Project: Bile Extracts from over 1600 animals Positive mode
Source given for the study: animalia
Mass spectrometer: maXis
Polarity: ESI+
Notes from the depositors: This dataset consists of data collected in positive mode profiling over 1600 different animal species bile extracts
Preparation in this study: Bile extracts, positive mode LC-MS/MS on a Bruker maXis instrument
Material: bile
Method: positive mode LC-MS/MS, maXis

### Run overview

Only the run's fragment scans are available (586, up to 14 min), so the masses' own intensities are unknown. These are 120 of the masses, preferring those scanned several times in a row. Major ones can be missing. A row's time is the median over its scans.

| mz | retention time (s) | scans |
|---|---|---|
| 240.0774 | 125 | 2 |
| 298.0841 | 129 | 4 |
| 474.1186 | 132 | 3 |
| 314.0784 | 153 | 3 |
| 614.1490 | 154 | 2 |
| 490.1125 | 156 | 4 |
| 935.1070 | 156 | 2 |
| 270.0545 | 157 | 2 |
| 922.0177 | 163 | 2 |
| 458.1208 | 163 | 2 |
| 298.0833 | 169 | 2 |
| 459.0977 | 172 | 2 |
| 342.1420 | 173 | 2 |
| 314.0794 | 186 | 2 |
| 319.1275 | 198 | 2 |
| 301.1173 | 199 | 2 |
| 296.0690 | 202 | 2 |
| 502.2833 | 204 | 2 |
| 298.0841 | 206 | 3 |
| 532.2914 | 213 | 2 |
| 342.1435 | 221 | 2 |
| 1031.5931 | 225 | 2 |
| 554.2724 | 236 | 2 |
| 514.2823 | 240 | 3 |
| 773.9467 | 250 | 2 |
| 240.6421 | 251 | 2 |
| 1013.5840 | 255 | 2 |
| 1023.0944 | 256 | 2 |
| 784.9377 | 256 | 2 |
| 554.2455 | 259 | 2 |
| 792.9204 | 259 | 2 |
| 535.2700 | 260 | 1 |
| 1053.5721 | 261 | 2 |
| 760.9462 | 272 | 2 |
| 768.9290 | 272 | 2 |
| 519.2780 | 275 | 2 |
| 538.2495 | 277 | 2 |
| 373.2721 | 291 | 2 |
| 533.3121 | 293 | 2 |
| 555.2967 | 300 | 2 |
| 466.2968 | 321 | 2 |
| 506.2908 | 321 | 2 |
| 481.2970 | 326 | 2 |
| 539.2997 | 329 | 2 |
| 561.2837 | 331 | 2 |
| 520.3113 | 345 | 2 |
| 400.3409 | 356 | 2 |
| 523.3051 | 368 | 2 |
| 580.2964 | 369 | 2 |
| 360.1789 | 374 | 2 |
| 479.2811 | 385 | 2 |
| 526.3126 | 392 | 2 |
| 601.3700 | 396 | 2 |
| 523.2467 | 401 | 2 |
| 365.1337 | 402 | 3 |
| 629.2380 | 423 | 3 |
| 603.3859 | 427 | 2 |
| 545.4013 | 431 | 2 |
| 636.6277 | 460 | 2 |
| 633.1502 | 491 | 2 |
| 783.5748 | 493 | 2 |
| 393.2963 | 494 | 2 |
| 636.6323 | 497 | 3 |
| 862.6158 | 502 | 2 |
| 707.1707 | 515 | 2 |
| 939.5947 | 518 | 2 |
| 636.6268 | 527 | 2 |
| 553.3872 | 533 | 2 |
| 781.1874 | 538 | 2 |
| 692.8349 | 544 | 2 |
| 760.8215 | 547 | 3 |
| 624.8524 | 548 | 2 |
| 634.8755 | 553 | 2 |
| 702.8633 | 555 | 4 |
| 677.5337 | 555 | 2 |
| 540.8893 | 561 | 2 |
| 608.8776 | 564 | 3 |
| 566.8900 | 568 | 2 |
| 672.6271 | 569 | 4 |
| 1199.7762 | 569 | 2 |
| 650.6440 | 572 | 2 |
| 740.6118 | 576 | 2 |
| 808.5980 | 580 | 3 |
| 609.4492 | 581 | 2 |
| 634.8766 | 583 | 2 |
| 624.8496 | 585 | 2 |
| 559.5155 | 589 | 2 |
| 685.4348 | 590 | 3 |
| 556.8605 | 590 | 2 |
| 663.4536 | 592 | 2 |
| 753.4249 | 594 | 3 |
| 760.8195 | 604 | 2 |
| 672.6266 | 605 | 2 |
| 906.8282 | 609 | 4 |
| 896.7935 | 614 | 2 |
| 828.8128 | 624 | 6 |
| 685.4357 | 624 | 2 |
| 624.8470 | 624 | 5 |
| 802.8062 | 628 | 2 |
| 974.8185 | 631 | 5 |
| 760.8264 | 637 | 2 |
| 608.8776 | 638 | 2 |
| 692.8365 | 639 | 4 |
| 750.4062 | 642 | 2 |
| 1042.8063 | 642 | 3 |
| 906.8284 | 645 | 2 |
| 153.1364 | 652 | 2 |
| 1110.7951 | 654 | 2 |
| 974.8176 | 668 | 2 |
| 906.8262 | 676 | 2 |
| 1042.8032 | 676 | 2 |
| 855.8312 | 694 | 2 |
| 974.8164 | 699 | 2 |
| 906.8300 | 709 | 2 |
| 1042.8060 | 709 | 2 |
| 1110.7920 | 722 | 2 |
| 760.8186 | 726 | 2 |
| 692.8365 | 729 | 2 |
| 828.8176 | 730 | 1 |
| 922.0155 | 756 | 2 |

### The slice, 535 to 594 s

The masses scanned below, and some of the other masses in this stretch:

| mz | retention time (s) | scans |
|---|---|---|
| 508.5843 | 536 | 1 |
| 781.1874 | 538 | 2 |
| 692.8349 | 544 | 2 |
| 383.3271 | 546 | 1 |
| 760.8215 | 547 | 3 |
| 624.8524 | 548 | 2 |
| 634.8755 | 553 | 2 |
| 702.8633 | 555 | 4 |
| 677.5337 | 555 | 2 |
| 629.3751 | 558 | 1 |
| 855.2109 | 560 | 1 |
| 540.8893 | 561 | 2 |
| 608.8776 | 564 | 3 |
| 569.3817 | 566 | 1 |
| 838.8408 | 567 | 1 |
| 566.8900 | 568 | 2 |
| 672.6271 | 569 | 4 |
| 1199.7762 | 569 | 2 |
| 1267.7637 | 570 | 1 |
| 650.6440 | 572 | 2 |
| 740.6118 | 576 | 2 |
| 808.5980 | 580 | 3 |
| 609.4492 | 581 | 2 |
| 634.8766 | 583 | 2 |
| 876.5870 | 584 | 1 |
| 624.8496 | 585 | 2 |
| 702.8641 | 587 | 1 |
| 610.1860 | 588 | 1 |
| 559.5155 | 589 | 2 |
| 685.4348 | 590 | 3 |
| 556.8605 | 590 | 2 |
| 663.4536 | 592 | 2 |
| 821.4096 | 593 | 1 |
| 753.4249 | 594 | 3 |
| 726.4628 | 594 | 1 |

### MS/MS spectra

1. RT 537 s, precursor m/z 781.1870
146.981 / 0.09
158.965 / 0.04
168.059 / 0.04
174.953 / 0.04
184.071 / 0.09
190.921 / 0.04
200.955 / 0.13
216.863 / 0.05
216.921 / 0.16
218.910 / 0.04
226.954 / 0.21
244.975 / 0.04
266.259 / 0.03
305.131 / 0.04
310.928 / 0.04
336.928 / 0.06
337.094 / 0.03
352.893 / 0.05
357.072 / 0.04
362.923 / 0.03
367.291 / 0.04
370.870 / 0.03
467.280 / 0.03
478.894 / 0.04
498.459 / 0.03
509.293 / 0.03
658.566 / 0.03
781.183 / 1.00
Likely siloxane background ion. A better scan would help confirm this. Confidence 0.89.

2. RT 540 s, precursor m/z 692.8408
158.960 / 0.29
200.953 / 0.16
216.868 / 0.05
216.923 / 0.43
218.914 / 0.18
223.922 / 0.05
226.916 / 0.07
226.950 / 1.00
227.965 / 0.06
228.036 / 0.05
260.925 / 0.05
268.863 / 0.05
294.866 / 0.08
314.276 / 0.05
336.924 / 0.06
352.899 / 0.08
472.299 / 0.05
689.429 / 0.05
Likely inorganic or metal-containing ion. Confidence 0.80.

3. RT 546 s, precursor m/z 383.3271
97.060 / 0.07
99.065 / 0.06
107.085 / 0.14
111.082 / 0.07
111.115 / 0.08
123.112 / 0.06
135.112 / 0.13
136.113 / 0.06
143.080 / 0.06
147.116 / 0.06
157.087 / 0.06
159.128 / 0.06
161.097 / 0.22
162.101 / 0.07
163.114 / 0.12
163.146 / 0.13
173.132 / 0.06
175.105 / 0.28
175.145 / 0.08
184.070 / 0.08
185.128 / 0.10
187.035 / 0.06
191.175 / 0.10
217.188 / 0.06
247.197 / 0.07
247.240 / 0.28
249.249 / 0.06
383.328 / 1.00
[M+H]+ of C27H42O; a weak lead is CC(C)CCCC(C)C1CCC2C3=CC=C4CC(=O)CCC4(C)C3CCC21C or something close to it.

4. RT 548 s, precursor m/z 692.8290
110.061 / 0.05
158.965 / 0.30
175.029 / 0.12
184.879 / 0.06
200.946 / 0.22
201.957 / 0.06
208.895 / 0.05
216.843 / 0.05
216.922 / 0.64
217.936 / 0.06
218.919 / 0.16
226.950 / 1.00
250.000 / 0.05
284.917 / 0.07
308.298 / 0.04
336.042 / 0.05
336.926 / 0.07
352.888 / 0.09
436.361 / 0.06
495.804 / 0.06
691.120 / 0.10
Likely inorganic or metal-containing ion. Confidence 0.80.

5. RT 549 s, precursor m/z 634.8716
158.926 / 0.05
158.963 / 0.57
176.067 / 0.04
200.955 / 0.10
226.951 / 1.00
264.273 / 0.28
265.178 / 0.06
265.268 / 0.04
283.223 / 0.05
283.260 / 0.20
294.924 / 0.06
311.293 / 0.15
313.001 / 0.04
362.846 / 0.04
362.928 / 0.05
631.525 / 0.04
Likely salt cluster ion. Confidence 0.80.

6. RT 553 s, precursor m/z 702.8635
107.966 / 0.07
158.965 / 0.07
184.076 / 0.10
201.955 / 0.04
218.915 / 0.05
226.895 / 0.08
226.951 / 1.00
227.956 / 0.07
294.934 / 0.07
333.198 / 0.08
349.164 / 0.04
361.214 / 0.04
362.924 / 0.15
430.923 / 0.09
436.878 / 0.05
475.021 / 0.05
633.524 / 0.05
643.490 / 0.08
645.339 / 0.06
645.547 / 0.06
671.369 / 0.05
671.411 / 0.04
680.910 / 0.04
Likely salt cluster ion. Confidence 0.64.

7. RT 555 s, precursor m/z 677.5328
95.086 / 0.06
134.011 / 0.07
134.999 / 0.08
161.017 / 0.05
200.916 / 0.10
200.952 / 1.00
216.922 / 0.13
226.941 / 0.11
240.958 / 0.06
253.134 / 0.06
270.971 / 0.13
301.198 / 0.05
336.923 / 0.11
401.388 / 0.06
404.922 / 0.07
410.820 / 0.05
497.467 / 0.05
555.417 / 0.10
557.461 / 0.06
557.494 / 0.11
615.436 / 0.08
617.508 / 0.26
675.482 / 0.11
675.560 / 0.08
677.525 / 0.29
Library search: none. Formula: undetermined. Neutral losses: C2H4O2 to 617.508. Small ions: 95.086 C7H11+.

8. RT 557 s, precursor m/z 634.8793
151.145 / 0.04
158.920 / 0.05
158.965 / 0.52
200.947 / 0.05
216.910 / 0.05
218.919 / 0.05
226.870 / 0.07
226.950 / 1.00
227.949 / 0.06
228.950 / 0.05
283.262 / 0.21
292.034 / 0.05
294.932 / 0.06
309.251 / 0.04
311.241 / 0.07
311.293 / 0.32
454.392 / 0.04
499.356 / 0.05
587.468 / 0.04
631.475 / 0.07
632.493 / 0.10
Likely salt cluster ion. Confidence 0.80.

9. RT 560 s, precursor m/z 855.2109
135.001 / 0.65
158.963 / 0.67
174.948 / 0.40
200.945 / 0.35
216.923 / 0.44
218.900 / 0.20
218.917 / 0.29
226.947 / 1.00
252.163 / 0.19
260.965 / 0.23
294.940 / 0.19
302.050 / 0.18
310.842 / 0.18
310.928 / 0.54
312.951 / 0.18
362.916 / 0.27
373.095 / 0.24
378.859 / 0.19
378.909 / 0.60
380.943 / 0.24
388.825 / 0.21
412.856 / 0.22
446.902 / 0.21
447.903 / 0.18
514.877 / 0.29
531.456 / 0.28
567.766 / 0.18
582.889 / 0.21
Best ion formula, uncertain: C42H40NaO18+. A better scan would help confirm this.

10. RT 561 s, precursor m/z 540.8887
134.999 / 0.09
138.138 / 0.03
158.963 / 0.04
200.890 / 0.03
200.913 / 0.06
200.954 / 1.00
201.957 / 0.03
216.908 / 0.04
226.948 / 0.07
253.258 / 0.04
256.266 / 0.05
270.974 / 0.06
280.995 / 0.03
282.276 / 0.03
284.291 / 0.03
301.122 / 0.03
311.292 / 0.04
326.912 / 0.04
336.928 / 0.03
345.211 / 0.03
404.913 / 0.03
Likely inorganic or metal-containing ion. Confidence 0.80.

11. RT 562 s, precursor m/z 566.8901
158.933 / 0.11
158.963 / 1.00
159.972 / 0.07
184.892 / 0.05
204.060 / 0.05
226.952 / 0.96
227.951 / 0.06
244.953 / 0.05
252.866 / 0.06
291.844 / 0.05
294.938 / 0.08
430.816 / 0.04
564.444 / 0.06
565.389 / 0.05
Likely salt cluster ion. Confidence 0.80.

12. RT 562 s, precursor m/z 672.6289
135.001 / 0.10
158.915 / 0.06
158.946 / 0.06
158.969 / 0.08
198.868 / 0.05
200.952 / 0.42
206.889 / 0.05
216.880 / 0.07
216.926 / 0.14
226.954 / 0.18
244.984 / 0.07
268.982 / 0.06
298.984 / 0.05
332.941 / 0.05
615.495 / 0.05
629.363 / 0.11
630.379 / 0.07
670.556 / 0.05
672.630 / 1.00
Ion formula C42H83NNaO3+; adduct and structure open. Another ion of the same compound would help confirm this.

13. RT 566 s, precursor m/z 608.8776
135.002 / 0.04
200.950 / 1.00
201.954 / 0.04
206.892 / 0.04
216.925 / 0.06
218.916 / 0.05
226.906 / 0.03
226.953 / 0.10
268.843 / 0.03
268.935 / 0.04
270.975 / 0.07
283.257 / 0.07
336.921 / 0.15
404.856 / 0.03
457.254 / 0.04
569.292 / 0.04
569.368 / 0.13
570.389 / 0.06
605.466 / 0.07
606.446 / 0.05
Likely inorganic or metal-containing ion. Confidence 0.80.

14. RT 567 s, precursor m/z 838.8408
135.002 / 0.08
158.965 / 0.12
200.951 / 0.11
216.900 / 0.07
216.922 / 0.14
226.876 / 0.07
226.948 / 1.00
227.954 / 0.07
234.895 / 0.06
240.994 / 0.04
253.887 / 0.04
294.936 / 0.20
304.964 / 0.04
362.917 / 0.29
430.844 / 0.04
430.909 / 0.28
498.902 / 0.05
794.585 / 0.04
Likely salt cluster ion. Confidence 0.89.

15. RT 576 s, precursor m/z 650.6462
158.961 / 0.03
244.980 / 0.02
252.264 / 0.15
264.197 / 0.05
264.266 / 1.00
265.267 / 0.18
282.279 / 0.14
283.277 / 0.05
The fragments point to ceramide: Cer 18:1;O2/24:0, C42H83NO3, [M+H]+.
Peak assignments: 264.266 C18H34N+; 282.279 C18H36NO+

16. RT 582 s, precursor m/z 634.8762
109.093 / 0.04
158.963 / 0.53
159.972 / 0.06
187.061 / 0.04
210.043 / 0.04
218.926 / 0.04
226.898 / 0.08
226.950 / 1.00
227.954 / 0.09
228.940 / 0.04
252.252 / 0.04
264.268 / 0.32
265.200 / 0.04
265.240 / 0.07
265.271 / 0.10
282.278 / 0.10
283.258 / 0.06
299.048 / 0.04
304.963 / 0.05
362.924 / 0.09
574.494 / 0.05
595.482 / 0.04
Likely salt cluster ion. Confidence 0.80.

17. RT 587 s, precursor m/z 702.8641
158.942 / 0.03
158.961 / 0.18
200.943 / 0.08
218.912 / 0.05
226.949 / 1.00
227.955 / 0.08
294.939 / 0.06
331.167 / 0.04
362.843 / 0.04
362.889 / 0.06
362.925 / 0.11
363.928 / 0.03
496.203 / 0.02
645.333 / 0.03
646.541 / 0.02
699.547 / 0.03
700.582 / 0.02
Likely salt cluster ion. A better scan would help confirm this. Confidence 0.55.

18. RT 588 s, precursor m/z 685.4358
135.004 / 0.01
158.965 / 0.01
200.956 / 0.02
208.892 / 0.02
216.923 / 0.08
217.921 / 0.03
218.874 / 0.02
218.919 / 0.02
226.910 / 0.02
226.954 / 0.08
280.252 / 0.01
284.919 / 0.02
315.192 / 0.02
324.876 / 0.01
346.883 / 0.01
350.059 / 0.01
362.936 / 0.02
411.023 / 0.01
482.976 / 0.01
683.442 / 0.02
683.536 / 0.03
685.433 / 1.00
Ion formula C42H63NaO4P+; adduct and structure open. Another ion of the same compound would help confirm this.

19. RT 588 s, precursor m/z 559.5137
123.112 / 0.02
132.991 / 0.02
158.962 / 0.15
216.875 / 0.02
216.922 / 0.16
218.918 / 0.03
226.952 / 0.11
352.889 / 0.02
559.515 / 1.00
Likely inorganic or metal-containing ion. Confidence 0.80.

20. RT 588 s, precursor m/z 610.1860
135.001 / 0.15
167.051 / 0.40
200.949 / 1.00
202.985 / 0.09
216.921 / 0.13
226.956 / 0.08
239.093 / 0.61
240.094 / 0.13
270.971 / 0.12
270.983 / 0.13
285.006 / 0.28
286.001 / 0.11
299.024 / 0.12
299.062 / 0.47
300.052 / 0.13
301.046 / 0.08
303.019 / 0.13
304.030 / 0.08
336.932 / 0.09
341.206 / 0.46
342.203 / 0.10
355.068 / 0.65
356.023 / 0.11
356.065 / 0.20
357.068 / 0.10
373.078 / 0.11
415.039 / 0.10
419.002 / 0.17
Likely siloxane background ion. A better scan would help confirm this. Confidence 0.89.

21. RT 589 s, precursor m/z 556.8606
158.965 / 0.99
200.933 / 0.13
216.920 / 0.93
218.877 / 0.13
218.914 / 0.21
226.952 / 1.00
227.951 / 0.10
Likely inorganic or metal-containing ion. Confidence 0.80.

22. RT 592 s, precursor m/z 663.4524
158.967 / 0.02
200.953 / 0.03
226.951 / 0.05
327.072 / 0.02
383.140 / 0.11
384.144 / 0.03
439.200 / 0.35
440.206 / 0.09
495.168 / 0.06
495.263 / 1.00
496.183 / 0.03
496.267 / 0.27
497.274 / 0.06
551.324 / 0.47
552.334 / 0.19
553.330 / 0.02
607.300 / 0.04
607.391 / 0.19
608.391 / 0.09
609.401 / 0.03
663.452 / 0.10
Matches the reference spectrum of Tris(2,4-di-tert-butylphenyl)phosphate. Formula C42H63O4P, ion [M+H]+, structure CC(C)(C)c1ccc(OP(=O)(Oc2ccc(C(C)(C)C)cc2C(C)(C)C)Oc2ccc(C(C)(C)C)cc2C(C)(C)C)c(C(C)(C)C)c1.
Peak assignments: 383.140 C22H24O4P+; 439.200 C26H32O4P+; 495.263 C30H40O4P+; 497.274 C30H42O4P+; 607.391 C38H56O4P+; 609.401 C38H58O4P+; 663.452 C42H64O4P+ (precursor)

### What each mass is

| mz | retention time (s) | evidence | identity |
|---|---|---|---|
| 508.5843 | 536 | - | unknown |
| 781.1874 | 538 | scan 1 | probably a siloxane background ion |
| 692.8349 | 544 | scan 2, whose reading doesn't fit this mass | unknown |
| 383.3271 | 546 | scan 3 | tentatively CC(C)CCCC(C)C1CCC2C3=CC=C4CC(=O)CCC4(C)C3CCC21C or an isomer, C27H42O [M+H]+ |
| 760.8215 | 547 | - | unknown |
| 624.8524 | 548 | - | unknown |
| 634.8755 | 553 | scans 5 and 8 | probably a salt cluster ion |
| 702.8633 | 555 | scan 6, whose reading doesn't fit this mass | unknown |
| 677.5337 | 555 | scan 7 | unknown |
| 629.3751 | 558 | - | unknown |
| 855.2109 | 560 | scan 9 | tentatively C42H40NaO18+ |
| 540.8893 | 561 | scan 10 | probably an inorganic or metal-containing ion |
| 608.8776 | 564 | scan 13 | probably an inorganic or metal-containing ion |
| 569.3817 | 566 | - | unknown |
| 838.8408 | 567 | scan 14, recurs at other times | probably a salt cluster ion (perhaps background, or a peak's tail) |
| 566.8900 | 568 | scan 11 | probably a salt cluster ion |
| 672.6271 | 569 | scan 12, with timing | probably [M+Na]+ of the molecule that gives 650.6440 (Cer 18:1;O2/24:0) |
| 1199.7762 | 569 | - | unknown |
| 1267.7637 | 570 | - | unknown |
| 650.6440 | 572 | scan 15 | Cer 18:1;O2/24:0, C42H83NO3 [M+H]+ |
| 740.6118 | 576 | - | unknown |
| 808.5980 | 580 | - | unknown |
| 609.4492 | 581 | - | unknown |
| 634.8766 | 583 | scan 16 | probably a salt cluster ion |
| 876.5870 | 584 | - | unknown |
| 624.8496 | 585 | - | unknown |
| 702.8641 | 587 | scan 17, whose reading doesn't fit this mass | unknown |
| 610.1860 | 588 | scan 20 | probably a siloxane background ion |
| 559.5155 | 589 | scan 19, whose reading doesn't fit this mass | unknown |
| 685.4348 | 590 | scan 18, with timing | probably [M+Na]+ of the molecule that gives 663.4536 (putatively Tris(2,4-di-tert-butylphenyl)phosphate), usually a lab contaminant |
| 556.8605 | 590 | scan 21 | probably an inorganic or metal-containing ion |
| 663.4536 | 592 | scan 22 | putatively Tris(2,4-di-tert-butylphenyl)phosphate, C42H63O4P [M+H]+, usually a lab contaminant |
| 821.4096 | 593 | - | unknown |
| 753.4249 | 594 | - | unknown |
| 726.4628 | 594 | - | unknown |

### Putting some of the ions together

- At 572 s, 2 masses probably come from one molecule, Cer 18:1;O2/24:0 (C42H83NO3): 650.6440 [M+H]+ and 672.6271 [M+Na]+.
- At 592 s, 2 masses probably come from one molecule, putatively Tris(2,4-di-tert-butylphenyl)phosphate (C42H63O4P), usually a lab contaminant: 663.4536 [M+H]+ and 685.4348 [M+Na]+.